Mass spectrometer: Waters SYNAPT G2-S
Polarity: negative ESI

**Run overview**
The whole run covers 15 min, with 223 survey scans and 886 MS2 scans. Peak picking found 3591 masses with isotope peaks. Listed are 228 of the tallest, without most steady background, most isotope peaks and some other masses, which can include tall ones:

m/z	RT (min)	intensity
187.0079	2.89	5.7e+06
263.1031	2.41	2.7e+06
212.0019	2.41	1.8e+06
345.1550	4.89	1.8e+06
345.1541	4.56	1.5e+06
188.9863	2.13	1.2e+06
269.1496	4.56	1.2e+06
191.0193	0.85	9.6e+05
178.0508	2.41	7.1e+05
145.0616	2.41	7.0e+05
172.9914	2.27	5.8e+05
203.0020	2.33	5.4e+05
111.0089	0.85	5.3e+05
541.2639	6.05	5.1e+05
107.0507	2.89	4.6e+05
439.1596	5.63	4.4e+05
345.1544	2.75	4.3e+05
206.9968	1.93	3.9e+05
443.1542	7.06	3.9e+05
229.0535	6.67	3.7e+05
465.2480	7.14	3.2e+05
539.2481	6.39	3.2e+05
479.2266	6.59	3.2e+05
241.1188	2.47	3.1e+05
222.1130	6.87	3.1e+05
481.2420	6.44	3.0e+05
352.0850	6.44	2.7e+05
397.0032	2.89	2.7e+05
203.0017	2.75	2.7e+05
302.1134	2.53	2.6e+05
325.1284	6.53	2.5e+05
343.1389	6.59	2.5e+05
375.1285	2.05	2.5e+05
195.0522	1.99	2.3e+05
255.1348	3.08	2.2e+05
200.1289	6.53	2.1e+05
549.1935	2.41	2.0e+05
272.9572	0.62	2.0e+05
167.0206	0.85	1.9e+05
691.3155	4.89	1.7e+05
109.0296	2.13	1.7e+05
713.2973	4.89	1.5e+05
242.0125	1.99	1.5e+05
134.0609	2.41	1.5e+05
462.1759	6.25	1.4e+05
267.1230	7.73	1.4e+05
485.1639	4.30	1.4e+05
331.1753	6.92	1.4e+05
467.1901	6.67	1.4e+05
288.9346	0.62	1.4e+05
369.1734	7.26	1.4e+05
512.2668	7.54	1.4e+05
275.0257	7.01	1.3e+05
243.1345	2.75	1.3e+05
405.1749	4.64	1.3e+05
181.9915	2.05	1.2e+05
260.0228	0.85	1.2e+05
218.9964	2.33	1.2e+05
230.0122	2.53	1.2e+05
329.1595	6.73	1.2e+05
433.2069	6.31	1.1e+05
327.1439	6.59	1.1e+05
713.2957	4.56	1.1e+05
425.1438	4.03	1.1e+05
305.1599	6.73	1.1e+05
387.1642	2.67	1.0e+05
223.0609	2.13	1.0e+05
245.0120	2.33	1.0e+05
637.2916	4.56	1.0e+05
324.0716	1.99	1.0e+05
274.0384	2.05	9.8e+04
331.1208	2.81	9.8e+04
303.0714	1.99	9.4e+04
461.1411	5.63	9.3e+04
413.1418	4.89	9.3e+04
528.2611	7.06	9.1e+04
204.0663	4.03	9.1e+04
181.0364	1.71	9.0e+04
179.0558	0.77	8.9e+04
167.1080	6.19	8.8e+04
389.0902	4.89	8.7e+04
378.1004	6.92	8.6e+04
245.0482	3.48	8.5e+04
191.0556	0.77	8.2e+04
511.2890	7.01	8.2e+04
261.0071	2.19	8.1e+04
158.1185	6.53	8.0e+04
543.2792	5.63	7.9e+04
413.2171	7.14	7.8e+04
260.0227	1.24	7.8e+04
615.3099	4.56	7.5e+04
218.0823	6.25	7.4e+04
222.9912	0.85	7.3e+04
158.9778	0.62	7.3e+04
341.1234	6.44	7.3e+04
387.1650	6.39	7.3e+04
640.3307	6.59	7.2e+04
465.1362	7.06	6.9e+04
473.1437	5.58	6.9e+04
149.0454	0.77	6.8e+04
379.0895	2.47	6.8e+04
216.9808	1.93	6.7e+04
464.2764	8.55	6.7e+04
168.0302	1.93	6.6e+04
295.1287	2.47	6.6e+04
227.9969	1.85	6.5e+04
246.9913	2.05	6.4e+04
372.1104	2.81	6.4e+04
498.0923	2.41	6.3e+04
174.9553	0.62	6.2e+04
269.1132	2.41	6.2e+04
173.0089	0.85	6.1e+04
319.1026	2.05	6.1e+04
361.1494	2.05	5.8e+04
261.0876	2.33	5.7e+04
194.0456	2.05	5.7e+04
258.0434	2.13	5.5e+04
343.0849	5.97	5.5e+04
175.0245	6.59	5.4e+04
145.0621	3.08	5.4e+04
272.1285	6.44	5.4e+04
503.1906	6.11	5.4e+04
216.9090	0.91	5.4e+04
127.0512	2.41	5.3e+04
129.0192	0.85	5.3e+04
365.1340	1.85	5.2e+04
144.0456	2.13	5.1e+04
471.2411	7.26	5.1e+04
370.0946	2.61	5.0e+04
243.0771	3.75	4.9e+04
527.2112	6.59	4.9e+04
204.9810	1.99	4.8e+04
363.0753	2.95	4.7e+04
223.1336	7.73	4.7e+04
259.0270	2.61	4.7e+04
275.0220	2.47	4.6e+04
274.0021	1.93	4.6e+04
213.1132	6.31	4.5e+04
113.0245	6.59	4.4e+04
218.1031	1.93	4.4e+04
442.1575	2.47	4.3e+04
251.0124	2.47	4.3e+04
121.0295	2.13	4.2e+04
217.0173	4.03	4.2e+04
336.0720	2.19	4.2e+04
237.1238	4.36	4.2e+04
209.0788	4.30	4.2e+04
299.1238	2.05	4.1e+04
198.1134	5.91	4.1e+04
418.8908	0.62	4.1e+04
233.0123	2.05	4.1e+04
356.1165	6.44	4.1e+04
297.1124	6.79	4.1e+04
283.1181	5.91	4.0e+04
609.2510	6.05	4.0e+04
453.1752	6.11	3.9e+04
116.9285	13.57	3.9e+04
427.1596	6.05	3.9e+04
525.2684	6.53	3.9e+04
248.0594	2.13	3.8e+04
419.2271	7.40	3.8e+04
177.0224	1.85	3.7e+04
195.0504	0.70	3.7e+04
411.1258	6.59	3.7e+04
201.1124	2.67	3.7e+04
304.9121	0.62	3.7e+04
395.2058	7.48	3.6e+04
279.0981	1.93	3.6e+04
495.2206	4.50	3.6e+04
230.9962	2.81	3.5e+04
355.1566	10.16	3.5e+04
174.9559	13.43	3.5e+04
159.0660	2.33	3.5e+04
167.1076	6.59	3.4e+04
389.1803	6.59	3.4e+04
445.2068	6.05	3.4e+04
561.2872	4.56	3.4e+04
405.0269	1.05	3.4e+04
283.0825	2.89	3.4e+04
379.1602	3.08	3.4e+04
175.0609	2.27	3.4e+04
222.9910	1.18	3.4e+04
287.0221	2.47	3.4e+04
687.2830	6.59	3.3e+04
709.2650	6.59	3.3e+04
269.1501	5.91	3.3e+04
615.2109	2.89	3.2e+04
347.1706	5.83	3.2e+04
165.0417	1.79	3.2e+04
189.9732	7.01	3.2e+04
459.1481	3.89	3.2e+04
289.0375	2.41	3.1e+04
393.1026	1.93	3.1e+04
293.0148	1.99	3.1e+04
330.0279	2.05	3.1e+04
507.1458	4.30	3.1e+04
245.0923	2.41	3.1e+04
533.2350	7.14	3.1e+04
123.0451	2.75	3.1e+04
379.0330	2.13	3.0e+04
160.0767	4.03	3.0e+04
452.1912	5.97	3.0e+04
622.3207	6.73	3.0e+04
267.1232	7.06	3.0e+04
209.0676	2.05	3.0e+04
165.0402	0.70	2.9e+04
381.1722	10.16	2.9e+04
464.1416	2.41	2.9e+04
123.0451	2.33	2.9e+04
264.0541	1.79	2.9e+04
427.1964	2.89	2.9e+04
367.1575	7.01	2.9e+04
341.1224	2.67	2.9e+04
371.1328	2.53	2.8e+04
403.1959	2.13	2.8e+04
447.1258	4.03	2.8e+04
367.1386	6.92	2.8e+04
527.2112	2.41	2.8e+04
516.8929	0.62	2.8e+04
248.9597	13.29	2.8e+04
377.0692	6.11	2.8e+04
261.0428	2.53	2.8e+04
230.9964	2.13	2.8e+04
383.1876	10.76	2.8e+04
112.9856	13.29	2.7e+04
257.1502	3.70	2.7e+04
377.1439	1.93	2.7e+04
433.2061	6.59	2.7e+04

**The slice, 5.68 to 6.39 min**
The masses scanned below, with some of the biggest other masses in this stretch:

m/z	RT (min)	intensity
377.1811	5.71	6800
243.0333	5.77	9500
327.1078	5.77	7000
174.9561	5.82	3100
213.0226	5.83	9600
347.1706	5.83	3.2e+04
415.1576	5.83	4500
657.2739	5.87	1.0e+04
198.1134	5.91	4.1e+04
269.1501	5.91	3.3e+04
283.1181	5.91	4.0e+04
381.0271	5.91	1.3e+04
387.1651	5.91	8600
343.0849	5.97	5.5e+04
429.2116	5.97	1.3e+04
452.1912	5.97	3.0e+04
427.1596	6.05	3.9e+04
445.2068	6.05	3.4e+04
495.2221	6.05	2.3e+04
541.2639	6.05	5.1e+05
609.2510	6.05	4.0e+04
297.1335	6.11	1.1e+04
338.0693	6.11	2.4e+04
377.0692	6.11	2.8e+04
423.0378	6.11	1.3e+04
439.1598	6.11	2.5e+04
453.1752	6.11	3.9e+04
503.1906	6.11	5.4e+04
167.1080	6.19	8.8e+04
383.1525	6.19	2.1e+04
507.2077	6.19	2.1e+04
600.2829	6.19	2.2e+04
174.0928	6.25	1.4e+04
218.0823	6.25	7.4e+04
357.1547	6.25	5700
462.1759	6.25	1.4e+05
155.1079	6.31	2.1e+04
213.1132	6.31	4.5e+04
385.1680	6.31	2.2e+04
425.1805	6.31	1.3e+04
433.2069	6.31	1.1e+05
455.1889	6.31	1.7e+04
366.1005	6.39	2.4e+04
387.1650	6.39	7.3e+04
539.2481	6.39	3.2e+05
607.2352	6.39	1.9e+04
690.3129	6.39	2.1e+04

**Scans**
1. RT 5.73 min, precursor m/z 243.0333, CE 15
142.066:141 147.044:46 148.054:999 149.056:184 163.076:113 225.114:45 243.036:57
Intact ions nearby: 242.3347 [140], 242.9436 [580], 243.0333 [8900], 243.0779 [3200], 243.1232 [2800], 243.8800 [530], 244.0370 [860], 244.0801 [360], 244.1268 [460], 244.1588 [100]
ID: [M-H]- of C10H12O5S, probably eugenol sulfate, C=CCc1ccc(OS(=O)(=O)O)c(OC)c1. Likely class: Organic sulfuric acids and derivatives.
Structure candidates for C10H12O5S [M-H]-, most likely first: 70% eugenol sulfate, C=CCc1ccc(OS(=O)(=O)O)c(OC)c1; 30% other
Peak formulas, by exact mass: 163.076 = C10H11O2- (loss of SO3); 243.036 = precursor

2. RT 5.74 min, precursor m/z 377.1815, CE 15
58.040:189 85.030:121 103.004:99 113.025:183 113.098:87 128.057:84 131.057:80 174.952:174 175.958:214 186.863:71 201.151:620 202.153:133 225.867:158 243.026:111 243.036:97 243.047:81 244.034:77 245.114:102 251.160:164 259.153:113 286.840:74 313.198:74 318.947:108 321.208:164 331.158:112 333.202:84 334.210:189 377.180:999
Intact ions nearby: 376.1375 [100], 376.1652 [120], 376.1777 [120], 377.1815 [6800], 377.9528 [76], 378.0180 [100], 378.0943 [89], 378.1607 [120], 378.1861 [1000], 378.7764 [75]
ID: Ion formula probably C17H29O9-.

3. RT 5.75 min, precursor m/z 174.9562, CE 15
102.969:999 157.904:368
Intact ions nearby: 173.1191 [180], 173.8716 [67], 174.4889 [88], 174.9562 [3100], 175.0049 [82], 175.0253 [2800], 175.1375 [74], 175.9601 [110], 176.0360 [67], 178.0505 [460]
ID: Ion formula probably CH5O6P2-. This scan alone may not settle the call. Some main peaks are unassigned, so the spectrum may be mixed. The spectrum may be mixed.

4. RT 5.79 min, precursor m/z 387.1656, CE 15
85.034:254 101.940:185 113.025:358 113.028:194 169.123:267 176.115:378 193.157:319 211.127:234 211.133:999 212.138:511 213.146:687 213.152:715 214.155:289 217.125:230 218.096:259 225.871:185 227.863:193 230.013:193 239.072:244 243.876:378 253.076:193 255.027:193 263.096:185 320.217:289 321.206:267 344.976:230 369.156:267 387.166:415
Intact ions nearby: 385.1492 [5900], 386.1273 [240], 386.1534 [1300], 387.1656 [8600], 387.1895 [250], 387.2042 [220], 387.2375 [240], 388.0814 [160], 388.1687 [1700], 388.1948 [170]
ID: Ion formula probably C18H27O9-. Some main peaks are unassigned, so the spectrum may be mixed.

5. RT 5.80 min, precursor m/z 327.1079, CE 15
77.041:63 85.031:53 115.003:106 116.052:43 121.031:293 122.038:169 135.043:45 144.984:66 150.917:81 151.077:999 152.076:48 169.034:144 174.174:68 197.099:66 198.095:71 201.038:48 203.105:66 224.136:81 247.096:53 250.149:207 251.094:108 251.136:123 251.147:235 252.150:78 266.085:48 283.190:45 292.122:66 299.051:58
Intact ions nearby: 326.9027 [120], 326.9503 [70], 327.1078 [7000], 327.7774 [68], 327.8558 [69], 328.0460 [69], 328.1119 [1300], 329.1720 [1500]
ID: Ion formula probably C15H19O8-.
Peak formulas, by exact mass: 77.041 = C6H5-; 85.031 = C4H5O2-; 115.003 = C4H3O4-; 121.031 = C7H5O2-; 151.077 = C9H11O2-; 197.099 = C14H13O-; 251.094 = C13H15O5- (loss of C2H4O3)

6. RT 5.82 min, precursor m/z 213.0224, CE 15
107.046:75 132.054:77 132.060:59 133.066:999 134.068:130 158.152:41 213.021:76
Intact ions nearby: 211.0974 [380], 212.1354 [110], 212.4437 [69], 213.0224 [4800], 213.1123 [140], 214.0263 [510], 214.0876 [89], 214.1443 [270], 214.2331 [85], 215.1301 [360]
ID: Ion C9H9O4S-, likely [M-H]- of C9H10O4S; structure open. Likely class: Organic sulfuric acids and derivatives. This scan alone may not settle the call.
Structure candidates for C9H10O4S [M-H]-, most likely first: 9% (3-prop-2-enylphenyl) hydrogen sulfate, C=CCc1cccc(OS(=O)(=O)O)c1; 3% (4-prop-1-enylphenyl) hydrogen sulfate, CC=Cc1ccc(OS(=O)(=O)O)cc1 (in silico); 88% other
Peak formulas, by exact mass: 133.066 = C9H9O- (loss of SO3); 213.021 = precursor

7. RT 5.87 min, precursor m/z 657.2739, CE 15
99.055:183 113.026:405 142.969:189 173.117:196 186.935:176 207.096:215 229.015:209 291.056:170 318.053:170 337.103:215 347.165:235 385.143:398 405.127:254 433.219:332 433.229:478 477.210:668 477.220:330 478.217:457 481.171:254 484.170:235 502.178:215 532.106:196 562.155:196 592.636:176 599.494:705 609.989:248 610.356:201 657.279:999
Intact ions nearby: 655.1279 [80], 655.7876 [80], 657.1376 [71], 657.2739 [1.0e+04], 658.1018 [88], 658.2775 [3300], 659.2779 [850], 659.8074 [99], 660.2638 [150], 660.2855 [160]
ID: Ion formula C31H45O15-; adduct and structure open. This scan alone may not settle the call.

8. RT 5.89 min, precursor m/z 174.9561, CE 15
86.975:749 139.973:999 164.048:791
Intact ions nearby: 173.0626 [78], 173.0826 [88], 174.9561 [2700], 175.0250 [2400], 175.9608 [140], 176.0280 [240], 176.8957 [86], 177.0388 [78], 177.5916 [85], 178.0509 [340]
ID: Likely inorganic or metal-containing ion. This scan alone may not settle the call. The spectrum may be mixed.

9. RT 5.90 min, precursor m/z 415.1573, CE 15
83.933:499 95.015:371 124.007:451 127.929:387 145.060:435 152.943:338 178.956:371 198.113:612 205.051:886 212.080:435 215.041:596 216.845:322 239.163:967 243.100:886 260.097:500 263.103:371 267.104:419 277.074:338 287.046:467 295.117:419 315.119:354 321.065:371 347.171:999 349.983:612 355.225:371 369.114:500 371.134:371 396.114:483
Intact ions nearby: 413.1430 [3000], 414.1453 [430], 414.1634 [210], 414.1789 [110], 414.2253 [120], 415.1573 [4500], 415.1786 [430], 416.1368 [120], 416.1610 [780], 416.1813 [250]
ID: Ion formula probably C17H28NaO10-. Another ion of the same compound would help confirm this.

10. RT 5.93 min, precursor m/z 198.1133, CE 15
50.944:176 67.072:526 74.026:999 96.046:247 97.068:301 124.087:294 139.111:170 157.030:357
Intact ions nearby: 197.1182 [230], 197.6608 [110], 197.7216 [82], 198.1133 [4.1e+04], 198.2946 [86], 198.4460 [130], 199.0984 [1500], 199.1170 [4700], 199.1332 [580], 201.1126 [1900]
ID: Ion formula probably C10H16NO3-. Some main peaks are unassigned, so the spectrum may be mixed.

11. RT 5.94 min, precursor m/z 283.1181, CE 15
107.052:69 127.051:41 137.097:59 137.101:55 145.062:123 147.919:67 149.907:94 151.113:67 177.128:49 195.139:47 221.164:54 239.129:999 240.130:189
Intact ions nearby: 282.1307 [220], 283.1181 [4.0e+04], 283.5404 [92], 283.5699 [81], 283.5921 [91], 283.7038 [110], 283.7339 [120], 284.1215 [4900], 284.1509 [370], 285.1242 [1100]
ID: Ion formula probably C14H19O6-.
Peak formulas, by exact mass: 137.097 = C9H13O-; 151.113 = C10H15O-; 177.128 = C12H17O-; 195.139 = C12H19O2- (loss of C2O4); 239.129 = C13H19O4- (loss of CO2)

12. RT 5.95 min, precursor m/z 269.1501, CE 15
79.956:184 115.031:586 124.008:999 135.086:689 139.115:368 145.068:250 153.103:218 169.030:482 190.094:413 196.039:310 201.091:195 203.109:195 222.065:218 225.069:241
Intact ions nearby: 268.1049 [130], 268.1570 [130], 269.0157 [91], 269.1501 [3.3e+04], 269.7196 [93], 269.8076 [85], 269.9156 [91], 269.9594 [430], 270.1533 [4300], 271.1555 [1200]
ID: Ion formula C13H21N2O4-; adduct and structure open. This scan alone may not settle the call. Some main peaks are unassigned, so the spectrum may be mixed.

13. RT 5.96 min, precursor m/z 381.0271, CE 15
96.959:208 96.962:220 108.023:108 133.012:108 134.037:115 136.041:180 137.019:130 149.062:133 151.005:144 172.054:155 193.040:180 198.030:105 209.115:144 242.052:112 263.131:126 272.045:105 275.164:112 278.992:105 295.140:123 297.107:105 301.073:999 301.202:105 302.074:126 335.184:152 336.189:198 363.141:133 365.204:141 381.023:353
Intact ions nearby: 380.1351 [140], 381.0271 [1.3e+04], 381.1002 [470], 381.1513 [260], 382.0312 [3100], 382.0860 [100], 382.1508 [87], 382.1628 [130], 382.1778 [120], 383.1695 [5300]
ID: Ion formula probably C16H13O9S-. This scan alone may not settle the call.

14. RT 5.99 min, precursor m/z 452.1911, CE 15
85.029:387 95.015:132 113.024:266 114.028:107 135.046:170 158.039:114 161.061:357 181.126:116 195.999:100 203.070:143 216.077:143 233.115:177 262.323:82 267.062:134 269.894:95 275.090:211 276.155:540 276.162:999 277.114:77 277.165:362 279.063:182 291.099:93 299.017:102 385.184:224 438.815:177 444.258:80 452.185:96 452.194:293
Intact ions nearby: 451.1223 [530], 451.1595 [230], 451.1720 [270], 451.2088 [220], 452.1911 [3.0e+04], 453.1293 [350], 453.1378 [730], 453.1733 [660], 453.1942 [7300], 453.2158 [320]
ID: Ion C22H30NO9-, likely [M-H]- of C22H31NO9; structure open. This scan alone may not settle the call.
Structure candidates for C22H31NO9 [M-H]-, most likely first: 6% O=C(O)C1OC(Oc2cc(CCCCC(=O)N3CCCCC3)ccc2O)C(O)C(O)C1O (in silico); 5% O=C(O)C1OC(Oc2ccc(CCCCC(=O)N3CCCCC3)cc2O)C(O)C(O)C1O (in silico); 89% other
Peak formulas, by exact mass: 85.029 = C4H5O2-; 95.015 = C5H3O2-; 113.024 = C5H5O3-; 135.046 = C8H7O2-; 161.061 = C10H9O2-; 203.070 = C12H11O3-; 275.090 = C15H15O5-; 276.162 = C16H22NO3-; 385.184 = C19H29O8- (loss of C3HNO); 452.194 = precursor

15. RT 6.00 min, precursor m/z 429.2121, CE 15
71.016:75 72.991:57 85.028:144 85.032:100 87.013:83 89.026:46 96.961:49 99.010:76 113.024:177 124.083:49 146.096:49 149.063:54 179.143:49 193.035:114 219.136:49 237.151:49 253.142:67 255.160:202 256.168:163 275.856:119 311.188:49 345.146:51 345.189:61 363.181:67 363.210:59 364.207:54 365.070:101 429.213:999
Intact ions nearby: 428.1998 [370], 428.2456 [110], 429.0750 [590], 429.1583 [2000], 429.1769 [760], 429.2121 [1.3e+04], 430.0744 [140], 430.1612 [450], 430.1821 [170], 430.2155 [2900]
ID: Ion formula probably C21H33O9-. Another ion of the same compound would help confirm this.

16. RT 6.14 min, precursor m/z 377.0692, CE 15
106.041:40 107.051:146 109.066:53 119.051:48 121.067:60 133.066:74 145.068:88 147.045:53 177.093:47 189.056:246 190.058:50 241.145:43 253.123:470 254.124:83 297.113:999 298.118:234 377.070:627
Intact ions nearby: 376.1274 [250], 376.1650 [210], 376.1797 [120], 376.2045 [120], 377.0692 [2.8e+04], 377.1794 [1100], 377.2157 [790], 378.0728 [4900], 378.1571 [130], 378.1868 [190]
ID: Ion formula probably C18H17O7S-. This spectrum alone may not be enough to confirm it.
Structure candidates for C18H18O7S [M-H]-, most likely first: 13% Enterolactone 3''-sulfate, O=C1OCC(Cc2cccc(OS(=O)(=O)O)c2)C1Cc1cccc(O)c1; 7% Enterolactone 3'-sulfate, O=C1OCC(Cc2cccc(O)c2)C1Cc1cccc(OS(=O)(=O)O)c1; 80% other
Peak formulas, by exact mass: 107.051 = C7H7O-; 109.066 = C7H9O-; 119.051 = C8H7O-; 121.067 = C8H9O-; 133.066 = C9H9O-; 147.045 = C9H7O2-; 177.093 = C11H13O2-; 189.056 = C11H9O3-; 253.123 = C17H17O2-; 297.113 = C18H17O4- (loss of SO3); 377.070 = precursor

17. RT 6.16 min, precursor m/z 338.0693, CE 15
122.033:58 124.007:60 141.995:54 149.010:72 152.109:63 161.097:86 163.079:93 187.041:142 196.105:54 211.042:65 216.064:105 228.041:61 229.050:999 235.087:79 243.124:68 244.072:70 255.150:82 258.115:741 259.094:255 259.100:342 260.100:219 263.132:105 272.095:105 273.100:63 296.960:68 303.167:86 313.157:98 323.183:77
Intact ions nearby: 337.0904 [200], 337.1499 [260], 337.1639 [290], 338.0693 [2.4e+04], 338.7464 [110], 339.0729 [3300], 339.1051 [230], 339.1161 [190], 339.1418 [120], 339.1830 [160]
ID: Neutral losses: SO3 to 258.115. Ranked ion formulas (unconfirmed): C15H16NO6S-, score 0.62. If right, neutral C15H17NO6S, [M-H]-. Under C15H16NO6S-: peaks explained: 272.095 C15H14NO4-, 259.100 C15H15O4-, 258.115 C15H16NO3-, 229.050 C13H9O4-, 211.042 C10H11O3S-, 187.041 C11H7O3-, 161.097 C11H13O-, 149.010 C4H5O6-, 124.007 C2H6NO3S-. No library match.

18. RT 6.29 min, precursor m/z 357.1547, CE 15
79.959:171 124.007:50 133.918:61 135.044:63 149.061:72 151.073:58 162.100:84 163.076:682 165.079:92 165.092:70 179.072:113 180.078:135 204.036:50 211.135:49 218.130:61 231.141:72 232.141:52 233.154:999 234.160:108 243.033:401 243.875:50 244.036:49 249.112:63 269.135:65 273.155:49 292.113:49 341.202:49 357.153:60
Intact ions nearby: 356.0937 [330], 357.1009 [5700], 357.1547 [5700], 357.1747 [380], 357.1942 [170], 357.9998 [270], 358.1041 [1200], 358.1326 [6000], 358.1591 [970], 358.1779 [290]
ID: Ion formula probably C17H25O8-. Another ion of the same compound would help confirm this. The spectrum may be mixed.
Peak formulas, by exact mass: 135.044 = C8H7O2-; 149.061 = C9H9O2-; 163.076 = C10H11O2-; 165.092 = C10H13O2-; 179.072 = C10H11O3-; 211.135 = C12H19O3-; 231.141 = C15H19O2-; 233.154 = C15H21O2-; 249.112 = C14H17O4-; 357.153 = precursor

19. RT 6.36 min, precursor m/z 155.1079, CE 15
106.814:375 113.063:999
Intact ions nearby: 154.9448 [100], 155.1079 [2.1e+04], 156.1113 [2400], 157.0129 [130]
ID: Ion formula probably C9H15O2-. Another ion of the same compound would help confirm this. Some main peaks are unassigned, so the spectrum may be mixed.

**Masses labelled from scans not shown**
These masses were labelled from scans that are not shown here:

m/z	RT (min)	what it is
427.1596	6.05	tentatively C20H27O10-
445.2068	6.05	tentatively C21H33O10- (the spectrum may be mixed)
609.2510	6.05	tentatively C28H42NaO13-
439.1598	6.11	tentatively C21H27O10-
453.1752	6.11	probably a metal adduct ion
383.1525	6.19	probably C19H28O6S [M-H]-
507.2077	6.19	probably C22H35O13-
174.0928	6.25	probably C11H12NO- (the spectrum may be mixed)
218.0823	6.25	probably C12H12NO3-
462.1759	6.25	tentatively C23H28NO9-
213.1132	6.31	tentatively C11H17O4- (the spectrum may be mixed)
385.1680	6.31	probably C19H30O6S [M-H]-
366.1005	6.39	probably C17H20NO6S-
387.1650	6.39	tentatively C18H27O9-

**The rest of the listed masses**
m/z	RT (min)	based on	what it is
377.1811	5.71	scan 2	tentatively C17H29O9-
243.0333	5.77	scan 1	likely eugenol sulfate, C10H12O5S [M-H]-
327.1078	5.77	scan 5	tentatively C15H19O8-
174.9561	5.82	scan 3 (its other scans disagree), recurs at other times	tentatively CH5O6P2- (the spectrum may be mixed) (perhaps background, or a peak's tail)
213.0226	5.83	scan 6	probably C9H10O4S [M-H]-
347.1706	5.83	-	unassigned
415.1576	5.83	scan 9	tentatively C17H28NaO10-
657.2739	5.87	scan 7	probably C31H45O15-
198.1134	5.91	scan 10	tentatively C10H16NO3- (the spectrum may be mixed)
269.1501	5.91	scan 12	probably C13H21N2O4- (the spectrum may be mixed)
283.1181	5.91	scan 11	tentatively C14H19O6-
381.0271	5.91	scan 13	tentatively C16H13O9S-
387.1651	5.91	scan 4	tentatively C18H27O9- (the spectrum may be mixed)
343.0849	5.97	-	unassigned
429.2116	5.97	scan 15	tentatively C21H33O9-
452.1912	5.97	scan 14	probably C22H31NO9 [M-H]-
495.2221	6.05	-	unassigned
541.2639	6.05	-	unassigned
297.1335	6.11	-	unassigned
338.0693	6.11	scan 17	unassigned
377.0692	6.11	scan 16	tentatively C18H17O7S-
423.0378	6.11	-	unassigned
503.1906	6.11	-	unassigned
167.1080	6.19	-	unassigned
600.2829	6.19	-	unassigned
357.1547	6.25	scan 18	tentatively C17H25O8- (the spectrum may be mixed)
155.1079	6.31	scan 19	tentatively C9H15O2- (the spectrum may be mixed)
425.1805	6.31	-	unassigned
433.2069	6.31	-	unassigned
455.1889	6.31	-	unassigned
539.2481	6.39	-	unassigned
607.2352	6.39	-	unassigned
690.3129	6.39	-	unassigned